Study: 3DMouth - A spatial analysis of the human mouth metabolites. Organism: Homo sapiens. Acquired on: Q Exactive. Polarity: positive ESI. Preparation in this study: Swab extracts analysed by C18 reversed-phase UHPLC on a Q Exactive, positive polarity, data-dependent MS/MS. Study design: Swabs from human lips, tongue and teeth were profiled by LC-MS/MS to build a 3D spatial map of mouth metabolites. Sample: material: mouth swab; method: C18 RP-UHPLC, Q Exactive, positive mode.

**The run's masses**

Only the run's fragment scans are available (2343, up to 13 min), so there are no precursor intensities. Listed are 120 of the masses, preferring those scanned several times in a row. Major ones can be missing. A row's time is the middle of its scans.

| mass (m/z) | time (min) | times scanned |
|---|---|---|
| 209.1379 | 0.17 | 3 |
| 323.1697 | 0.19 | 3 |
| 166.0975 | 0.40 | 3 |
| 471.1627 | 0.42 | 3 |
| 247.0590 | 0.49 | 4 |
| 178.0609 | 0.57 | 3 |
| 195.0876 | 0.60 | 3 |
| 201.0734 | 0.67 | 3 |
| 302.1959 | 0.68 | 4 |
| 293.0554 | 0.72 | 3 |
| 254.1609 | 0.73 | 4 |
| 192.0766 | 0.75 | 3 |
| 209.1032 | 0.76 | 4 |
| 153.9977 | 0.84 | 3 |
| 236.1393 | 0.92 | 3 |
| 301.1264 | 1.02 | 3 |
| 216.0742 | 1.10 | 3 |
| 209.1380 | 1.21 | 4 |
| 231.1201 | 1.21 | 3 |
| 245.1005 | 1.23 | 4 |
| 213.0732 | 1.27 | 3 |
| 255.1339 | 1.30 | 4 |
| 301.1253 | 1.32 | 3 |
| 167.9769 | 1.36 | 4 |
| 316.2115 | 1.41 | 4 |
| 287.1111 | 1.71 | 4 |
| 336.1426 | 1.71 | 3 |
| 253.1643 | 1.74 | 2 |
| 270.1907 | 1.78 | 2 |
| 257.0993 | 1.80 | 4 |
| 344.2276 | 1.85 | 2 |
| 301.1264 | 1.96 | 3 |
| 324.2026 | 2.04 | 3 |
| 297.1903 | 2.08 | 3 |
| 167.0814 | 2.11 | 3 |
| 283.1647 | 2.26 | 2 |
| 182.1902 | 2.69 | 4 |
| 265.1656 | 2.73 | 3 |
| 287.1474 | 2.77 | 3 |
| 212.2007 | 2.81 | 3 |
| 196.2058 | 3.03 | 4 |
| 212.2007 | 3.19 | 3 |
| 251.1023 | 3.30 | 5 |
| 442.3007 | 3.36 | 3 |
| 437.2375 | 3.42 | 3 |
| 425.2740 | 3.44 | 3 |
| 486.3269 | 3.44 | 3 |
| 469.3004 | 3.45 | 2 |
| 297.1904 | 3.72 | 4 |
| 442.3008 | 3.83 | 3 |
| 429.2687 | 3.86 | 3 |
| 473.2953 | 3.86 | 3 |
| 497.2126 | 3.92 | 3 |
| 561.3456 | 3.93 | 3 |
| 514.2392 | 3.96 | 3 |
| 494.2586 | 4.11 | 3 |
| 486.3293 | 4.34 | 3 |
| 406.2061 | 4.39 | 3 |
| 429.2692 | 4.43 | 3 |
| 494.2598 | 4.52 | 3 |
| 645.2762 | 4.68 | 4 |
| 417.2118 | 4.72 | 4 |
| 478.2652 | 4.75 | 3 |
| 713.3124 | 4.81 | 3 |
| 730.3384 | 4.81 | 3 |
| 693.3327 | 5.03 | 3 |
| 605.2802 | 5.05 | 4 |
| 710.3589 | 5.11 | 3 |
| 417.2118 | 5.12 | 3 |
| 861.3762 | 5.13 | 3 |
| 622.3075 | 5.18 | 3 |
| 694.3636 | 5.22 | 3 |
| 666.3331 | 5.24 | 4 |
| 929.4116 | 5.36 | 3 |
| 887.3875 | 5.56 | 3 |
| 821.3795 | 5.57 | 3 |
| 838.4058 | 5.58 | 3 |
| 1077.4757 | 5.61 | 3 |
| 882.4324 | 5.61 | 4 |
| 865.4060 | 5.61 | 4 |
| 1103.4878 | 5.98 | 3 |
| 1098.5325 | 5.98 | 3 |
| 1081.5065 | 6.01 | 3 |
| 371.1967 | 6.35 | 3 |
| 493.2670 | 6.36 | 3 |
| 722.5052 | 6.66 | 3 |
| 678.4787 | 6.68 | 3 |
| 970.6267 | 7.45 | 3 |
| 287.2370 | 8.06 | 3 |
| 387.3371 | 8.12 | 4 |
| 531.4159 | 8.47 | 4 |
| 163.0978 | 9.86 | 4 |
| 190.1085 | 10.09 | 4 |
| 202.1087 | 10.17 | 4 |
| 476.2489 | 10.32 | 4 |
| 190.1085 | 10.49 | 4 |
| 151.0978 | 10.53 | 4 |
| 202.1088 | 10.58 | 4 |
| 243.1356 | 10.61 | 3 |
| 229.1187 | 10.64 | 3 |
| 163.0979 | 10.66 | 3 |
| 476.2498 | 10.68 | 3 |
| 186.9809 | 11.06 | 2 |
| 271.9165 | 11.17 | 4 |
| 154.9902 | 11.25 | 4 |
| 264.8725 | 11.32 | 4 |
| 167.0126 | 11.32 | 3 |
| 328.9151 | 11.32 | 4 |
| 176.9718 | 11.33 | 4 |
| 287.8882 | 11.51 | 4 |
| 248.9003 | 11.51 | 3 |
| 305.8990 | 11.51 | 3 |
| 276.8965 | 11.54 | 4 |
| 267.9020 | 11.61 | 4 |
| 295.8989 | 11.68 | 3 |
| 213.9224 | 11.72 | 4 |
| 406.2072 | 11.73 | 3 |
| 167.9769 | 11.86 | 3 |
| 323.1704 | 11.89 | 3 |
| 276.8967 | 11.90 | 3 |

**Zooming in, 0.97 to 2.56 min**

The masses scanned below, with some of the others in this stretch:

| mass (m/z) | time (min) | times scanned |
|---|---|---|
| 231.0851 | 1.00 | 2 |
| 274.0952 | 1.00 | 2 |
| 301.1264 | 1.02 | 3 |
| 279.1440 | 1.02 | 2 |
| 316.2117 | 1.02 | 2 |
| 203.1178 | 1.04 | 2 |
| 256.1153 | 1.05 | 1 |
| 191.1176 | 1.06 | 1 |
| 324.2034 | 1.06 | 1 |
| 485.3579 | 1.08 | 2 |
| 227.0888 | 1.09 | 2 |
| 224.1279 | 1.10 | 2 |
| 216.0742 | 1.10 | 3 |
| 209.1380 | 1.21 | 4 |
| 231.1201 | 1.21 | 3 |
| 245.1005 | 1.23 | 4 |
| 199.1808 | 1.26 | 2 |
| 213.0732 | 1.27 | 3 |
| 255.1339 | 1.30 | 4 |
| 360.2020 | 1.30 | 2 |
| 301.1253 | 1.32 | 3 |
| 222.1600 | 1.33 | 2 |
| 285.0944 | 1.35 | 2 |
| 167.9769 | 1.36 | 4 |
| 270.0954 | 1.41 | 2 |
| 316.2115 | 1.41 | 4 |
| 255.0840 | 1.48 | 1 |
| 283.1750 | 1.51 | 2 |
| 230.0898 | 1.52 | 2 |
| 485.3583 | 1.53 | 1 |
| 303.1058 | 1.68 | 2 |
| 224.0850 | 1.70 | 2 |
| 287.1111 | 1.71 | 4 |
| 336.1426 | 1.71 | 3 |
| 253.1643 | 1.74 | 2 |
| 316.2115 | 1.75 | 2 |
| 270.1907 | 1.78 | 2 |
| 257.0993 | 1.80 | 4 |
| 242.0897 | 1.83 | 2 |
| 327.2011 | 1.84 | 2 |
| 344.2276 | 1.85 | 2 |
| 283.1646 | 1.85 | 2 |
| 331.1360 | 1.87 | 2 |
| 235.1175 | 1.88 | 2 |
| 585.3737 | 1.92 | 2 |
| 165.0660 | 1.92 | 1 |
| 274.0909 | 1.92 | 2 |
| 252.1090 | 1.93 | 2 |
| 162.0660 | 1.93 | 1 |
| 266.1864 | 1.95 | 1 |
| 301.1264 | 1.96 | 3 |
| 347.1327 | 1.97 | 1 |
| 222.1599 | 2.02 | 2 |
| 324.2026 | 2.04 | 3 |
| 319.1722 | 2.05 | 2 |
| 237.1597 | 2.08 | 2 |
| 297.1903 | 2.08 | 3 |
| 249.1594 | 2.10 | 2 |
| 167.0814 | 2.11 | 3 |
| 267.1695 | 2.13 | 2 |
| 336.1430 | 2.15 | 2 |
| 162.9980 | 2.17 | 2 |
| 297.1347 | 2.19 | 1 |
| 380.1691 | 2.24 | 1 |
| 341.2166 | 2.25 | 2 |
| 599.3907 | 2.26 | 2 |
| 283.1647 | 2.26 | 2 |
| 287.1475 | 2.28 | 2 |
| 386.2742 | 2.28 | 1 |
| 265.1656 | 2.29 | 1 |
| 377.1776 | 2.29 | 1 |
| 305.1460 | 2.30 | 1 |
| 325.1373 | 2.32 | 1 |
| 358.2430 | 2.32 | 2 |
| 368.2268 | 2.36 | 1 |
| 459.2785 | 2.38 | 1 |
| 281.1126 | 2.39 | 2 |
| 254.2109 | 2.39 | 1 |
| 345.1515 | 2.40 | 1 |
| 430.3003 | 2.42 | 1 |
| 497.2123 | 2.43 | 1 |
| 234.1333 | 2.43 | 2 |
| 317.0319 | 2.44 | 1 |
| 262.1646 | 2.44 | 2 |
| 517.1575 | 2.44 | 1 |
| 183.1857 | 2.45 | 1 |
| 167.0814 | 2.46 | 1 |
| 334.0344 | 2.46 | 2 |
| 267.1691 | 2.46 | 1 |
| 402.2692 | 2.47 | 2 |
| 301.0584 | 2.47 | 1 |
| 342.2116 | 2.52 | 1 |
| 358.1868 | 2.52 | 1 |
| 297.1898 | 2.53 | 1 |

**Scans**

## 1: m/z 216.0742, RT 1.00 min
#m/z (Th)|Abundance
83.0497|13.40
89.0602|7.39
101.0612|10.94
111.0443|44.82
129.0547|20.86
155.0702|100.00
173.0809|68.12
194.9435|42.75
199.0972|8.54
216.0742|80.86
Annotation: Ion formula probably C9H11N3NaO2+. Another ion of the same compound would help confirm this.

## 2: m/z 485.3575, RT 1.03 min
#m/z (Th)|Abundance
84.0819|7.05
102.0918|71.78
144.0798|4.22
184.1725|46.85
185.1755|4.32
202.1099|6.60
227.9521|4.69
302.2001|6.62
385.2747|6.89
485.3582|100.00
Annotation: [M+H]+ of C26H48N2O6; best candidate, uncertain: CC1(C)CC(OC(=O)CCC(=O)OC2CC(C)(C)N(CCO)C(C)(C)C2)CC(C)(C)N1CCO. This scan alone may not settle the call. (p = 0.65).
Peaks: 485.3582: precursor; 385.2747: C25H37O3+; 102.0918: C5H12NO+; 84.0819: C5H10N+
Ranked candidates for C26H48N2O6 [M+H]+: CC1(C)CC(OC(=O)CCC(=O)OC2CC(C)(C)N(CCO)C(C)(C)C2)CC(C)(C)N1CCO: 0.65; CCON1C(C)(C)CC(OC(=O)CCC(=O)OC2CC(C)(C)N(OCC)C(C)(C)C2)CC1(C)C: 0.03; none of these: 0.32

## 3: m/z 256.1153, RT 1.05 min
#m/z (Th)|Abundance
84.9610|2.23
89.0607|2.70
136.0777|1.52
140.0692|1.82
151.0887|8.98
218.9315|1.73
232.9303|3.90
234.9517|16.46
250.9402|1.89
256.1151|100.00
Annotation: The ion is C10H19NNaO5+. This scan alone may not settle the call.

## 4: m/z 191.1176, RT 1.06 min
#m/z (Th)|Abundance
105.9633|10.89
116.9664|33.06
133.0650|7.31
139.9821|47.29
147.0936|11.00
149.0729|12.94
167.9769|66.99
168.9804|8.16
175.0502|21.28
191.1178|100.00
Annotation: Ion formula probably C11H15N2O+. This scan alone may not settle the call. Some main peaks are unassigned, so the spectrum may be mixed.

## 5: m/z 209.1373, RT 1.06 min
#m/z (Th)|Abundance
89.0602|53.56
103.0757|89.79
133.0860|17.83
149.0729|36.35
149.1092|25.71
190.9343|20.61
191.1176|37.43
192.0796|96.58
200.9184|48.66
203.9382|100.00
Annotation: The ion is C9H21O5+. This scan alone may not settle the call. Some main peaks are unassigned, so the spectrum may be mixed.

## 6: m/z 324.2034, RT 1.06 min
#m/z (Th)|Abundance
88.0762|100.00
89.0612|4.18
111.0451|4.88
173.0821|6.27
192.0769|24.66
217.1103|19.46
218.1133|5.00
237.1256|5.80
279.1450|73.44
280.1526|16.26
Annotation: Mass differences fit C2H7N to 279.1450. Fragments with one fitting formula: 88.0762 C4H10NO+. No formula scored well. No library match.

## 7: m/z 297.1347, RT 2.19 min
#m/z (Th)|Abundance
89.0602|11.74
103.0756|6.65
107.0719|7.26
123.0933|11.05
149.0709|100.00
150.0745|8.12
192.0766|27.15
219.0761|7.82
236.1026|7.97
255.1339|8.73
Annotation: Ion formula probably C16H17N4O2+. Another ion of the same compound would help confirm this. (p = 0.71).
Peaks: 192.0766: C9H10N3O2+; 149.0709: C8H9N2O+; 103.0756: C5H11O2+

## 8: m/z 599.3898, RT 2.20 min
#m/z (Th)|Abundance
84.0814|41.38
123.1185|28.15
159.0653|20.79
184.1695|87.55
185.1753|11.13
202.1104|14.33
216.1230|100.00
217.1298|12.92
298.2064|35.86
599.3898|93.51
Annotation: Ion formula probably C31H55N2O9+. (p = 0.67).
Peaks: 599.3898: precursor; 298.2064: C19H26N2O+•; 216.1230: C10H18NO4+; 202.1104: C12H14N2O+•; 184.1695: C11H22NO+; 159.0653: C7H11O4+; 84.0814: C5H10N+

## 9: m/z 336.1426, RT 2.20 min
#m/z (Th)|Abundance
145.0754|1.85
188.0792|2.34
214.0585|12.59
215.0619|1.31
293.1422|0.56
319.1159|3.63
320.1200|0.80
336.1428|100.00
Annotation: C16H19N5NaO2+; most likely C16H19N5O2 as [M+Na]+. No structure assigned. (p = 0.82).
Peaks: 336.1428: precursor; 319.1159: C16H16N4NaO2+ loss of NH3; 214.0585: C9H9N3NaO2+; 188.0792: C8H11N3NaO+; 145.0754: C9H9N2+

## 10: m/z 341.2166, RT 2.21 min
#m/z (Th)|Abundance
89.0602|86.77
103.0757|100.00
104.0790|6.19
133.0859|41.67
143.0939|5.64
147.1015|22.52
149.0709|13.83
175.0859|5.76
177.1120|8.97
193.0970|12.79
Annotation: Tentatively COCCOCCOCCOCCOCCOCCOCCO or a related isomer (C15H32O8, [M+H]+). (p = 0.52).
Peaks: 177.1120: C8H17O4+; 147.1015: C7H15O3+; 103.0757: C5H11O2+; 89.0602: C4H9O2+
Ranked candidates for C15H32O8 [M+H]+: COCCOCCOCCOCCOCCOCCOCCO: 0.40; none of these: 0.60

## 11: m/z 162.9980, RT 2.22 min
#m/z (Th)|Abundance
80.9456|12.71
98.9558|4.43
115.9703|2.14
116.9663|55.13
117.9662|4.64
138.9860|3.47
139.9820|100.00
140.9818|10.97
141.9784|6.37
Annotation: Likely inorganic or metal-containing ion. (p = 0.80)

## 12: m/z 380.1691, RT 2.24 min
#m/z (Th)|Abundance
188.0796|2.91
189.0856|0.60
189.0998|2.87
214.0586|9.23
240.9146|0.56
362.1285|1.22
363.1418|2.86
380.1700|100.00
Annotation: C18H23N5NaO3+; most likely C18H23N5O3 as [M+Na]+. No structure assigned. Another ion of the same compound would help confirm this. (p = 0.76).
Peaks: 380.1700: precursor; 363.1418: C18H20N4NaO3+ loss of NH3; 214.0586: C9H9N3NaO2+

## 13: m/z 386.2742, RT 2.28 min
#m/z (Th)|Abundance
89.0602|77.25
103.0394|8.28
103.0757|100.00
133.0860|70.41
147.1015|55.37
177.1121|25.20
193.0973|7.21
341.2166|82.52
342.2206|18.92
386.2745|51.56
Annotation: Ion formula probably C17H40NO8+. (p = 0.59).
Peaks: 386.2745: precursor; 341.2166: C15H33O8+ loss of C2H7N; 177.1121: C8H17O4+; 147.1015: C7H15O3+; 103.0757: C5H11O2+; 103.0394: C4H7O3+; 89.0602: C4H9O2+

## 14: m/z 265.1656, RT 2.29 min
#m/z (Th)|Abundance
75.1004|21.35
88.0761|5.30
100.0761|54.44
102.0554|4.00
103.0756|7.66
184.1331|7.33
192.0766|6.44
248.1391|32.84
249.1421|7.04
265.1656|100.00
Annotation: C13H21N4O2+; most likely C13H20N4O2 as [M+H]+. No structure assigned. (p = 0.72).
Peaks: 265.1656: precursor; 248.1391: C13H18N3O2+ loss of NH3; 192.0766: C9H10N3O2+ loss of C4H11N; 184.1331: C10H18NO2+ loss of C3H3N3; 103.0756: C5H11O2+; 102.0554: C4H8NO2+; 100.0761: C5H10NO+; 88.0761: C4H10NO+

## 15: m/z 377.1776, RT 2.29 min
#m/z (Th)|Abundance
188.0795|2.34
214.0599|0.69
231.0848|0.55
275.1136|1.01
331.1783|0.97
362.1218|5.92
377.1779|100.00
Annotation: The ion is C15H30NaO9+. Another ion of the same compound would help confirm this.

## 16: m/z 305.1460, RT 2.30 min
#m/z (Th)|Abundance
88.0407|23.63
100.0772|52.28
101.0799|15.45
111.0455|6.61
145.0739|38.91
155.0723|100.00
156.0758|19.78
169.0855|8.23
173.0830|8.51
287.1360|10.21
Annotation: Mass differences fit H2O to 287.1360. Fragments with one fitting formula: 100.0772 C5H10NO+, 88.0407 C3H6NO2+. Formula candidates: C11H21N4O6+ 0.17. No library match.

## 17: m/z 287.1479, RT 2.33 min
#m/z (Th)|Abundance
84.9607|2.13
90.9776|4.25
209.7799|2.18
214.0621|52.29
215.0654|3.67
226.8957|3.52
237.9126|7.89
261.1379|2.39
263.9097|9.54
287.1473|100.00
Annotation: Elutes with scan 14, and the two masses fit one molecule, C13H20N4O2, as [M+H]+ there and [M+Na]+ here. That would make the ion C13H20N4NaO2+.

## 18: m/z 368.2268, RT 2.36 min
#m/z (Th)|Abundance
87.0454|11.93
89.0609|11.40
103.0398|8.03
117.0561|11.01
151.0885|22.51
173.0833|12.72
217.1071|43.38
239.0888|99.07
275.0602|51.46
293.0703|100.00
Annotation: Fragments with one fitting formula: 103.0398 C4H7O3+, 89.0609 C4H9O2+, 87.0454 C4H7O2+. No formula scored well. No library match.

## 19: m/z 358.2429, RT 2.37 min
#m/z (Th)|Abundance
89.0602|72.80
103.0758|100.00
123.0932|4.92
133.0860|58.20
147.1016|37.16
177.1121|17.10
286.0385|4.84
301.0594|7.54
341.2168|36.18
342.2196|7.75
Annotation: [M+NH4]+ of C15H32O8, probably COCCOCCOCCOCCOCCOCCOCCO. (p = 0.76). Likely class: Organooxygen compounds.
Peaks: 341.2168: C15H33O8+ loss of NH3; 177.1121: C8H17O4+; 147.1016: C7H15O3+ (piece *CCOCCOCCOC); 103.0758: C5H11O2+ (piece *CCOCCOC); 89.0602: C4H9O2+
Ranked candidates for C15H32O8 [M+NH4]+: COCCOCCOCCOCCOCCOCCOCCO: 0.76; none of these: 0.24

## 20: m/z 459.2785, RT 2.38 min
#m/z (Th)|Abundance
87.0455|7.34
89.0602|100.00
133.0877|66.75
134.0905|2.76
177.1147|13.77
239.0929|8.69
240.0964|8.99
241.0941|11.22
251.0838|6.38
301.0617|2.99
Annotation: [M+H]+ of C20H42O11, probably decaethylene glycol, OCCOCCOCCOCCOCCOCCOCCOCCOCCOCCO. This scan alone may not settle the call. (p = 0.79).
Peaks: 241.0941: C8H17O8+; 239.0929: C12H15O5+; 89.0602: C4H9O2+ (piece *CCOCCO); 87.0455: C4H7O2+
Ranked candidates for C20H42O11 [M+H]+: decaethylene glycol, OCCOCCOCCOCCOCCOCCOCCOCCOCCOCCO: 0.79; none of these: 0.21

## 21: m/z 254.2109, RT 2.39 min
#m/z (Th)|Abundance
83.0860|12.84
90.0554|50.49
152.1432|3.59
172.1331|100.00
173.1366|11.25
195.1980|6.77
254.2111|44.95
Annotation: Ion formula probably C15H28NO2+. (p = 0.55).
Peaks: 254.2111: precursor; 172.1331: C9H18NO2+ loss of C6H10; 90.0554: C3H8NO2+; 83.0860: C6H11+

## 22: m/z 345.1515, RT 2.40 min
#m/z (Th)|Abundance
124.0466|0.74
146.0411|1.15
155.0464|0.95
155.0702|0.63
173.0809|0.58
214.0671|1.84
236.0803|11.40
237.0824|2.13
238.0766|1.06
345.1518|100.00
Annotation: Ion formula probably C14H26NaO8+. This scan alone may not settle the call.

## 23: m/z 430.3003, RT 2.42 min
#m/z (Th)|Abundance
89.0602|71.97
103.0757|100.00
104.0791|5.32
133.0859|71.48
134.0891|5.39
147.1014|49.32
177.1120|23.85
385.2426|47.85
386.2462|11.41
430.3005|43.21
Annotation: Mass differences fit C2H7N to 385.2426. Fragments with one fitting formula: 89.0602 C4H9O2+. No formula scored well. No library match.

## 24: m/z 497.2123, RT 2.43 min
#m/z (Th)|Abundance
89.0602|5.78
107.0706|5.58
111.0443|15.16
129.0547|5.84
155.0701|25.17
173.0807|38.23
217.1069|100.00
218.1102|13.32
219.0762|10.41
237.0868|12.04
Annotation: Likely magnesium adduct ion: MgC17H37N4O9S+. This scan alone may not settle the call. (p = 0.80)

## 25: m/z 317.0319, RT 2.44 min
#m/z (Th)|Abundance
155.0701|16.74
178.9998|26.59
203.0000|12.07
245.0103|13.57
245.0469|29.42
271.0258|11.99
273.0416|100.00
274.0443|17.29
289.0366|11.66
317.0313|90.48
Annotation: Mass differences fit CO to 289.0366, CO2 to 273.0416, CH2O2 to 271.0258. No formula scored well. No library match.

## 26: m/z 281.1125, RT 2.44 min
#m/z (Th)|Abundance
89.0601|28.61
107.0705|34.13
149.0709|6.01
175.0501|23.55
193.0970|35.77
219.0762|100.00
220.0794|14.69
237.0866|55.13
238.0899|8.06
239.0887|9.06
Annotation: Fragments with one fitting formula: 107.0705 C4H11O3+, 89.0601 C4H9O2+. Formula candidates: C13H17N2O5+ 0.50. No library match.

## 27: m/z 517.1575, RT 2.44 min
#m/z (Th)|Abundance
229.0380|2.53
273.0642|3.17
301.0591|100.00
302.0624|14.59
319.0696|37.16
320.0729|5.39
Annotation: Formula candidates: C26H26N2NaO8+ 0.10. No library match.

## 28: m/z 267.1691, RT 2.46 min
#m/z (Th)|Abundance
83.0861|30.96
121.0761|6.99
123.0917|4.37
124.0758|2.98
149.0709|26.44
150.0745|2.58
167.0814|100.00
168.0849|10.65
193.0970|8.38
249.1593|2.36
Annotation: Ion formula probably C14H23N2O3+. (p = 0.86).
Peaks: 193.0970: C10H13N2O2+ loss of C4H10O; 167.0814: C8H11N2O2+; 149.0709: C8H9N2O+; 123.0917: C7H11N2+; 121.0761: C7H9N2+; 83.0861: C6H11+

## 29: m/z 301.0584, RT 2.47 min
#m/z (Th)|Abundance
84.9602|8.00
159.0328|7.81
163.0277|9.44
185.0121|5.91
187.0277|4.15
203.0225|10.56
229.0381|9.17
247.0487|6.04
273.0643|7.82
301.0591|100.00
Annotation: Likely metal adduct ion. (p = 0.79)

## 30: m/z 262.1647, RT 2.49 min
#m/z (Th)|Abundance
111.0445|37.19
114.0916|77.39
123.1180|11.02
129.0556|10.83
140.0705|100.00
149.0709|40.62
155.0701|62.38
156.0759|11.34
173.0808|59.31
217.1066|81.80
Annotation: Mass differences fit C2H7N to 217.1066. Formula candidates: C12H24NO5+ 0.62. Assuming C12H24NO5+: assigned ions: 217.1066 C10H17O5+, 173.0808 C8H13O4+, 129.0556 C6H9O3+, 123.1180 C9H15+, 111.0445 C6H7O2+. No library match.

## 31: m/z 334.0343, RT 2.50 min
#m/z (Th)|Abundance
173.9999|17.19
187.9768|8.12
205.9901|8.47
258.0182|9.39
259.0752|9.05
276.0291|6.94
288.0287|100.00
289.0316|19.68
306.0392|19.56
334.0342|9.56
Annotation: Likely iron adduct ion: FeC11H18O8+. (p = 0.80)

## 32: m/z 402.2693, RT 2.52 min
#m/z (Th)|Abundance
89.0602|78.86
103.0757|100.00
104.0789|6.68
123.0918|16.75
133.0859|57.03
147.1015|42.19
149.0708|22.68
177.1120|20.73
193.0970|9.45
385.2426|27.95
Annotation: [M+NH4]+ of C17H36O9, probably COCCOCCOCCOCCOCCOCCOCCOCCO. (p = 0.76). Likely class: Organooxygen compounds.
Peaks: 385.2426: C17H37O9+ loss of NH3; 177.1120: C8H17O4+; 147.1015: C7H15O3+ (piece *CCOCCOCCOC); 103.0757: C5H11O2+ (piece *CCOCCOC); 89.0602: C4H9O2+
Ranked candidates for C17H36O9 [M+NH4]+: COCCOCCOCCOCCOCCOCCOCCOCCO: 0.76; none of these: 0.24

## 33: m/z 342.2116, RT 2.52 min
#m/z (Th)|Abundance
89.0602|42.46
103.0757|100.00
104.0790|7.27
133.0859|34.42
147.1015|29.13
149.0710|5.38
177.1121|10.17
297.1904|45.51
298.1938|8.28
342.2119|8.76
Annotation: Tentatively COCCOCCOCCOCCOCCOCCOC=O or a related isomer (C14H28O8, [M+NH4]+). (p = 0.51).
Peaks: 342.2119: precursor; 297.1904: C13H29O7+ loss of CH3NO; 177.1121: C8H17O4+; 147.1015: C7H15O3+; 103.0757: C5H11O2+; 89.0602: C4H9O2+
Ranked candidates for C14H28O8 [M+NH4]+: COCCOCCOCCOCCOCCOCCOC=O: 0.33; none of these: 0.67

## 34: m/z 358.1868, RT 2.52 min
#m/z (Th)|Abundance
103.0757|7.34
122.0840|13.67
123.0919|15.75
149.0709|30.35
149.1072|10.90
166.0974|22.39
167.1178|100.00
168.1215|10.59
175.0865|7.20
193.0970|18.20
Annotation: C18H24N5O3+; most likely C18H23N5O3 as [M+H]+. No structure assigned. (p = 0.86).
Peaks: 193.0970: C10H13N2O2+; 175.0865: C10H11N2O+; 167.1178: C9H15N2O+; 166.0974: C8H12N3O+; 149.1072: C9H13N2+; 149.0709: C8H9N2O+; 123.0919: C7H11N2+; 122.0840: C7H10N2+•; 103.0757: C5H11O2+

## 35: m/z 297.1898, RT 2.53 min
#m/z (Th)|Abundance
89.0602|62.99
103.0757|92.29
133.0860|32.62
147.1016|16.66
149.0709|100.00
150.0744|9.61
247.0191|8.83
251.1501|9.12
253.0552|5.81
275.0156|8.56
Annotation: The ion is C13H29O7+. (p = 1.00). Likely class: Organooxygen compounds.
Peaks: 251.1501: C11H23O6+ loss of C2H6O; 147.1016: C7H15O3+; 103.0757: C5H11O2+; 89.0602: C4H9O2+

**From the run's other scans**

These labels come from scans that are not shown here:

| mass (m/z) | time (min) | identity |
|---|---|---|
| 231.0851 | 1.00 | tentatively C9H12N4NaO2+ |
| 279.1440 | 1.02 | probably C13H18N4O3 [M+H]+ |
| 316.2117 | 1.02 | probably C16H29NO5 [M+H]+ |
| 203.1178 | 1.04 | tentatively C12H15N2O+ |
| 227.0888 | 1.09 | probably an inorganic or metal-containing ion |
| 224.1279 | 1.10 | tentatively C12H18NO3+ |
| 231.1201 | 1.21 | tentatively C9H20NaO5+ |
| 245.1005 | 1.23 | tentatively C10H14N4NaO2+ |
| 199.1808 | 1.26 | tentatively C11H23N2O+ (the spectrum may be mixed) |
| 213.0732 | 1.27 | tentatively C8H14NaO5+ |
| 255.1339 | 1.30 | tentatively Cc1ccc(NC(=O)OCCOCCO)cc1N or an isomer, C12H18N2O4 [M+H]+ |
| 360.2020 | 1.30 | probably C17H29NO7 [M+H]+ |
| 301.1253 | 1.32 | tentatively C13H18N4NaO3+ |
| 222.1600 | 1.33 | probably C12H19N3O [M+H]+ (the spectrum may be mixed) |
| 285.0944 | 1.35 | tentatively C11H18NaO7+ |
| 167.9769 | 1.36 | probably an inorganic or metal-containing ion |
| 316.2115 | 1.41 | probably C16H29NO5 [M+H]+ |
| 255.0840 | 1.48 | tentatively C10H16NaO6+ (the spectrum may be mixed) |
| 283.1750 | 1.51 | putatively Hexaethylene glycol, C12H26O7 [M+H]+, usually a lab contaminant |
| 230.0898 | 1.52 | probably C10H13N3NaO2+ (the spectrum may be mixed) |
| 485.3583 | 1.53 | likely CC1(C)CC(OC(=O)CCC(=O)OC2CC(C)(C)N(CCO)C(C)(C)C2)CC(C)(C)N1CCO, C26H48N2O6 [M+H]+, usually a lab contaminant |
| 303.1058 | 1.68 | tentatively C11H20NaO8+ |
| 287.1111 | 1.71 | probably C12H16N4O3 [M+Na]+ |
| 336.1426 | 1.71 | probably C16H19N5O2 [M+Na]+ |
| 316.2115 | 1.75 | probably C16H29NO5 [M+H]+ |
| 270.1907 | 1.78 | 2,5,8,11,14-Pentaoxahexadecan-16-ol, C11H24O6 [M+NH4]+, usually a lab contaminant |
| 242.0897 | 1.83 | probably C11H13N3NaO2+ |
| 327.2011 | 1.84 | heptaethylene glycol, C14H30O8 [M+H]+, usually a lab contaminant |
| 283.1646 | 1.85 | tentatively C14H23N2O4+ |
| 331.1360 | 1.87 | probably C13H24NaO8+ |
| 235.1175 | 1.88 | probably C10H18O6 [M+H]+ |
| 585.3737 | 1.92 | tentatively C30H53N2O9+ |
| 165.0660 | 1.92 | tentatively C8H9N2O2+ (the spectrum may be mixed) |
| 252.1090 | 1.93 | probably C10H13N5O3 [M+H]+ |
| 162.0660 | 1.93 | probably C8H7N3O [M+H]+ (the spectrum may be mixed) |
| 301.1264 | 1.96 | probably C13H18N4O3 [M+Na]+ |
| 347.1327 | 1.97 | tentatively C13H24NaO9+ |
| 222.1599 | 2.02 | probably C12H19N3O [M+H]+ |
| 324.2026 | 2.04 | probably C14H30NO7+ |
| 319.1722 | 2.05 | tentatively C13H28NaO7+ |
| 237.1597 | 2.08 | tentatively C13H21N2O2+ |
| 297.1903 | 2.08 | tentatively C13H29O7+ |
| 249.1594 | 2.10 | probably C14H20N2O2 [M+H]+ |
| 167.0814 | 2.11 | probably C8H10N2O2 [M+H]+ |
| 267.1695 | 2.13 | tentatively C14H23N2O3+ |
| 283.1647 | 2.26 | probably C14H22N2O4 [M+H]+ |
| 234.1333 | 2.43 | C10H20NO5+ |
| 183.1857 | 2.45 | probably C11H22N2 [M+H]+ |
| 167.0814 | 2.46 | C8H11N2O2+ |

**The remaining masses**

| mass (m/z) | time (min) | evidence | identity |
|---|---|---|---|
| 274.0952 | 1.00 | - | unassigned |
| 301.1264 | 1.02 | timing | probably [M+Na]+ of the molecule that gives 279.1440 (C13H18N4O3) |
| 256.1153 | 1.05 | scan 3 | probably C10H19NNaO5+ |
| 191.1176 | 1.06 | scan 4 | tentatively C11H15N2O+ (the spectrum may be mixed) |
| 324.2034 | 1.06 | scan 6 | unassigned |
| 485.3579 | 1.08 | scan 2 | tentatively CC1(C)CC(OC(=O)CCC(=O)OC2CC(C)(C)N(CCO)C(C)(C)C2)CC(C)(C)N1CCO, C26H48N2O6 [M+H]+, usually a lab contaminant |
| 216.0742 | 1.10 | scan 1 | tentatively C9H11N3NaO2+ |
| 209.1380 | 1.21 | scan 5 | probably C9H21O5+ (the spectrum may be mixed) |
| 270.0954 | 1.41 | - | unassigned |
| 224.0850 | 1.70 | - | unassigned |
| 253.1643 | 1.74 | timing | probably [M+H]+ of the molecule that gives 270.1907 (2,5,8,11,14-Pentaoxahexadecan-16-ol), usually a lab contaminant |
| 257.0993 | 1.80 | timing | probably [M+Na]+ of the molecule that gives 235.1175 (C10H18O6) |
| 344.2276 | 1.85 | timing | probably [M+NH4]+ of the molecule that gives 327.2011 (heptaethylene glycol), usually a lab contaminant |
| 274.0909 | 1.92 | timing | probably [M+Na]+ of the molecule that gives 252.1090 (C10H13N5O3) |
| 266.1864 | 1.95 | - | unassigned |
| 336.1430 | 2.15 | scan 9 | probably C16H19N5O2 [M+Na]+ |
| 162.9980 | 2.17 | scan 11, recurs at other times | probably an inorganic or metal-containing ion (perhaps background, or a peak's tail) |
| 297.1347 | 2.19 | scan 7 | tentatively C16H17N4O2+ |
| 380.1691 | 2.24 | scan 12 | probably C18H23N5O3 [M+Na]+ |
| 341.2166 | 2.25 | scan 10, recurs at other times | tentatively COCCOCCOCCOCCOCCOCCOCCO or an isomer, C15H32O8 [M+H]+, usually a lab contaminant (perhaps background, or a peak's tail) |
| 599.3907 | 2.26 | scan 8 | tentatively C31H55N2O9+ |
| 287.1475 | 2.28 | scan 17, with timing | probably [M+Na]+ of the molecule that gives 265.1656 (C13H20N4O2) |
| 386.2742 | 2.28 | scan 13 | tentatively C17H40NO8+, in a PEG-type series, so probably a contaminant |
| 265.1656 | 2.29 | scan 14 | probably C13H20N4O2 [M+H]+ |
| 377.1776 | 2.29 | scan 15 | probably C15H30NaO9+ |
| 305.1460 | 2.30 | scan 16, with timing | probably [M+Na]+ of the molecule that gives 283.1647 (C14H22N2O4) |
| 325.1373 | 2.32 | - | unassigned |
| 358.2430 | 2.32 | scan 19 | likely COCCOCCOCCOCCOCCOCCOCCO, C15H32O8 [M+NH4]+, usually a lab contaminant |
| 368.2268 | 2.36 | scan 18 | unassigned |
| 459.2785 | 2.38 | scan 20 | likely decaethylene glycol, C20H42O11 [M+H]+, usually a lab contaminant |
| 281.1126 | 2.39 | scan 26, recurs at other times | unassigned (perhaps background, or a peak's tail) |
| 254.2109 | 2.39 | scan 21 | tentatively C15H28NO2+ |
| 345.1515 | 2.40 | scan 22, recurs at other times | tentatively C14H26NaO8+ (perhaps background, or a peak's tail) |
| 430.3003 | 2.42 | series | likely an ethoxylated polymer, one of a series 44.026 Da apart in neutral mass |
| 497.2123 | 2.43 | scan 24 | probably a magnesium adduct ion |
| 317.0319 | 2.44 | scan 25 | unassigned |
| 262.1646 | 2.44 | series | likely an ethoxylated polymer, one of a series 44.026 Da apart in neutral mass |
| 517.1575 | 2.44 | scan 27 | unassigned |
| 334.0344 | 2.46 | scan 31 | probably an iron adduct ion |
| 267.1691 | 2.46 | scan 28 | tentatively C14H23N2O3+ |
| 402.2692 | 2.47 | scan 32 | likely COCCOCCOCCOCCOCCOCCOCCOCCO, C17H36O9 [M+NH4]+, usually a lab contaminant |
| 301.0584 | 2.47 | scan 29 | probably a metal adduct ion |
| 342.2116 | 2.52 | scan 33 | tentatively COCCOCCOCCOCCOCCOCCOC=O or an isomer, C14H28O8 [M+NH4]+, usually a lab contaminant |
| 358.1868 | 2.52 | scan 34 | probably C18H23N5O3 [M+H]+ |
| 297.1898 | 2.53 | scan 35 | C13H29O7+ |

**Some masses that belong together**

- At 1.02 min, 2 masses probably come from one molecule, C13H18N4O3: 279.1440 [M+H]+ and 301.1264 [M+Na]+.
- At 1.78 min, 2 masses probably come from one molecule, 2,5,8,11,14-Pentaoxahexadecan-16-ol (C11H24O6), usually a lab contaminant: 270.1907 [M+NH4]+ and 253.1643 [M+H]+.
- At 1.84 min, 2 masses probably come from one molecule, heptaethylene glycol (C14H30O8), usually a lab contaminant: 327.2011 [M+H]+ and 344.2276 [M+NH4]+.
- At 1.88 min, 2 masses probably come from one molecule, C10H18O6: 235.1175 [M+H]+ and 257.0993 [M+Na]+.
- At 1.93 min, 2 masses probably come from one molecule, C10H13N5O3: 252.1090 [M+H]+ and 274.0909 [M+Na]+.
- At 2.26 min, 2 masses probably come from one molecule, C14H22N2O4: 283.1647 [M+H]+ and 305.1460 [M+Na]+.
- At 2.29 min, 2 masses probably come from one molecule, C13H20N4O2: 265.1656 [M+H]+ and 287.1475 [M+Na]+.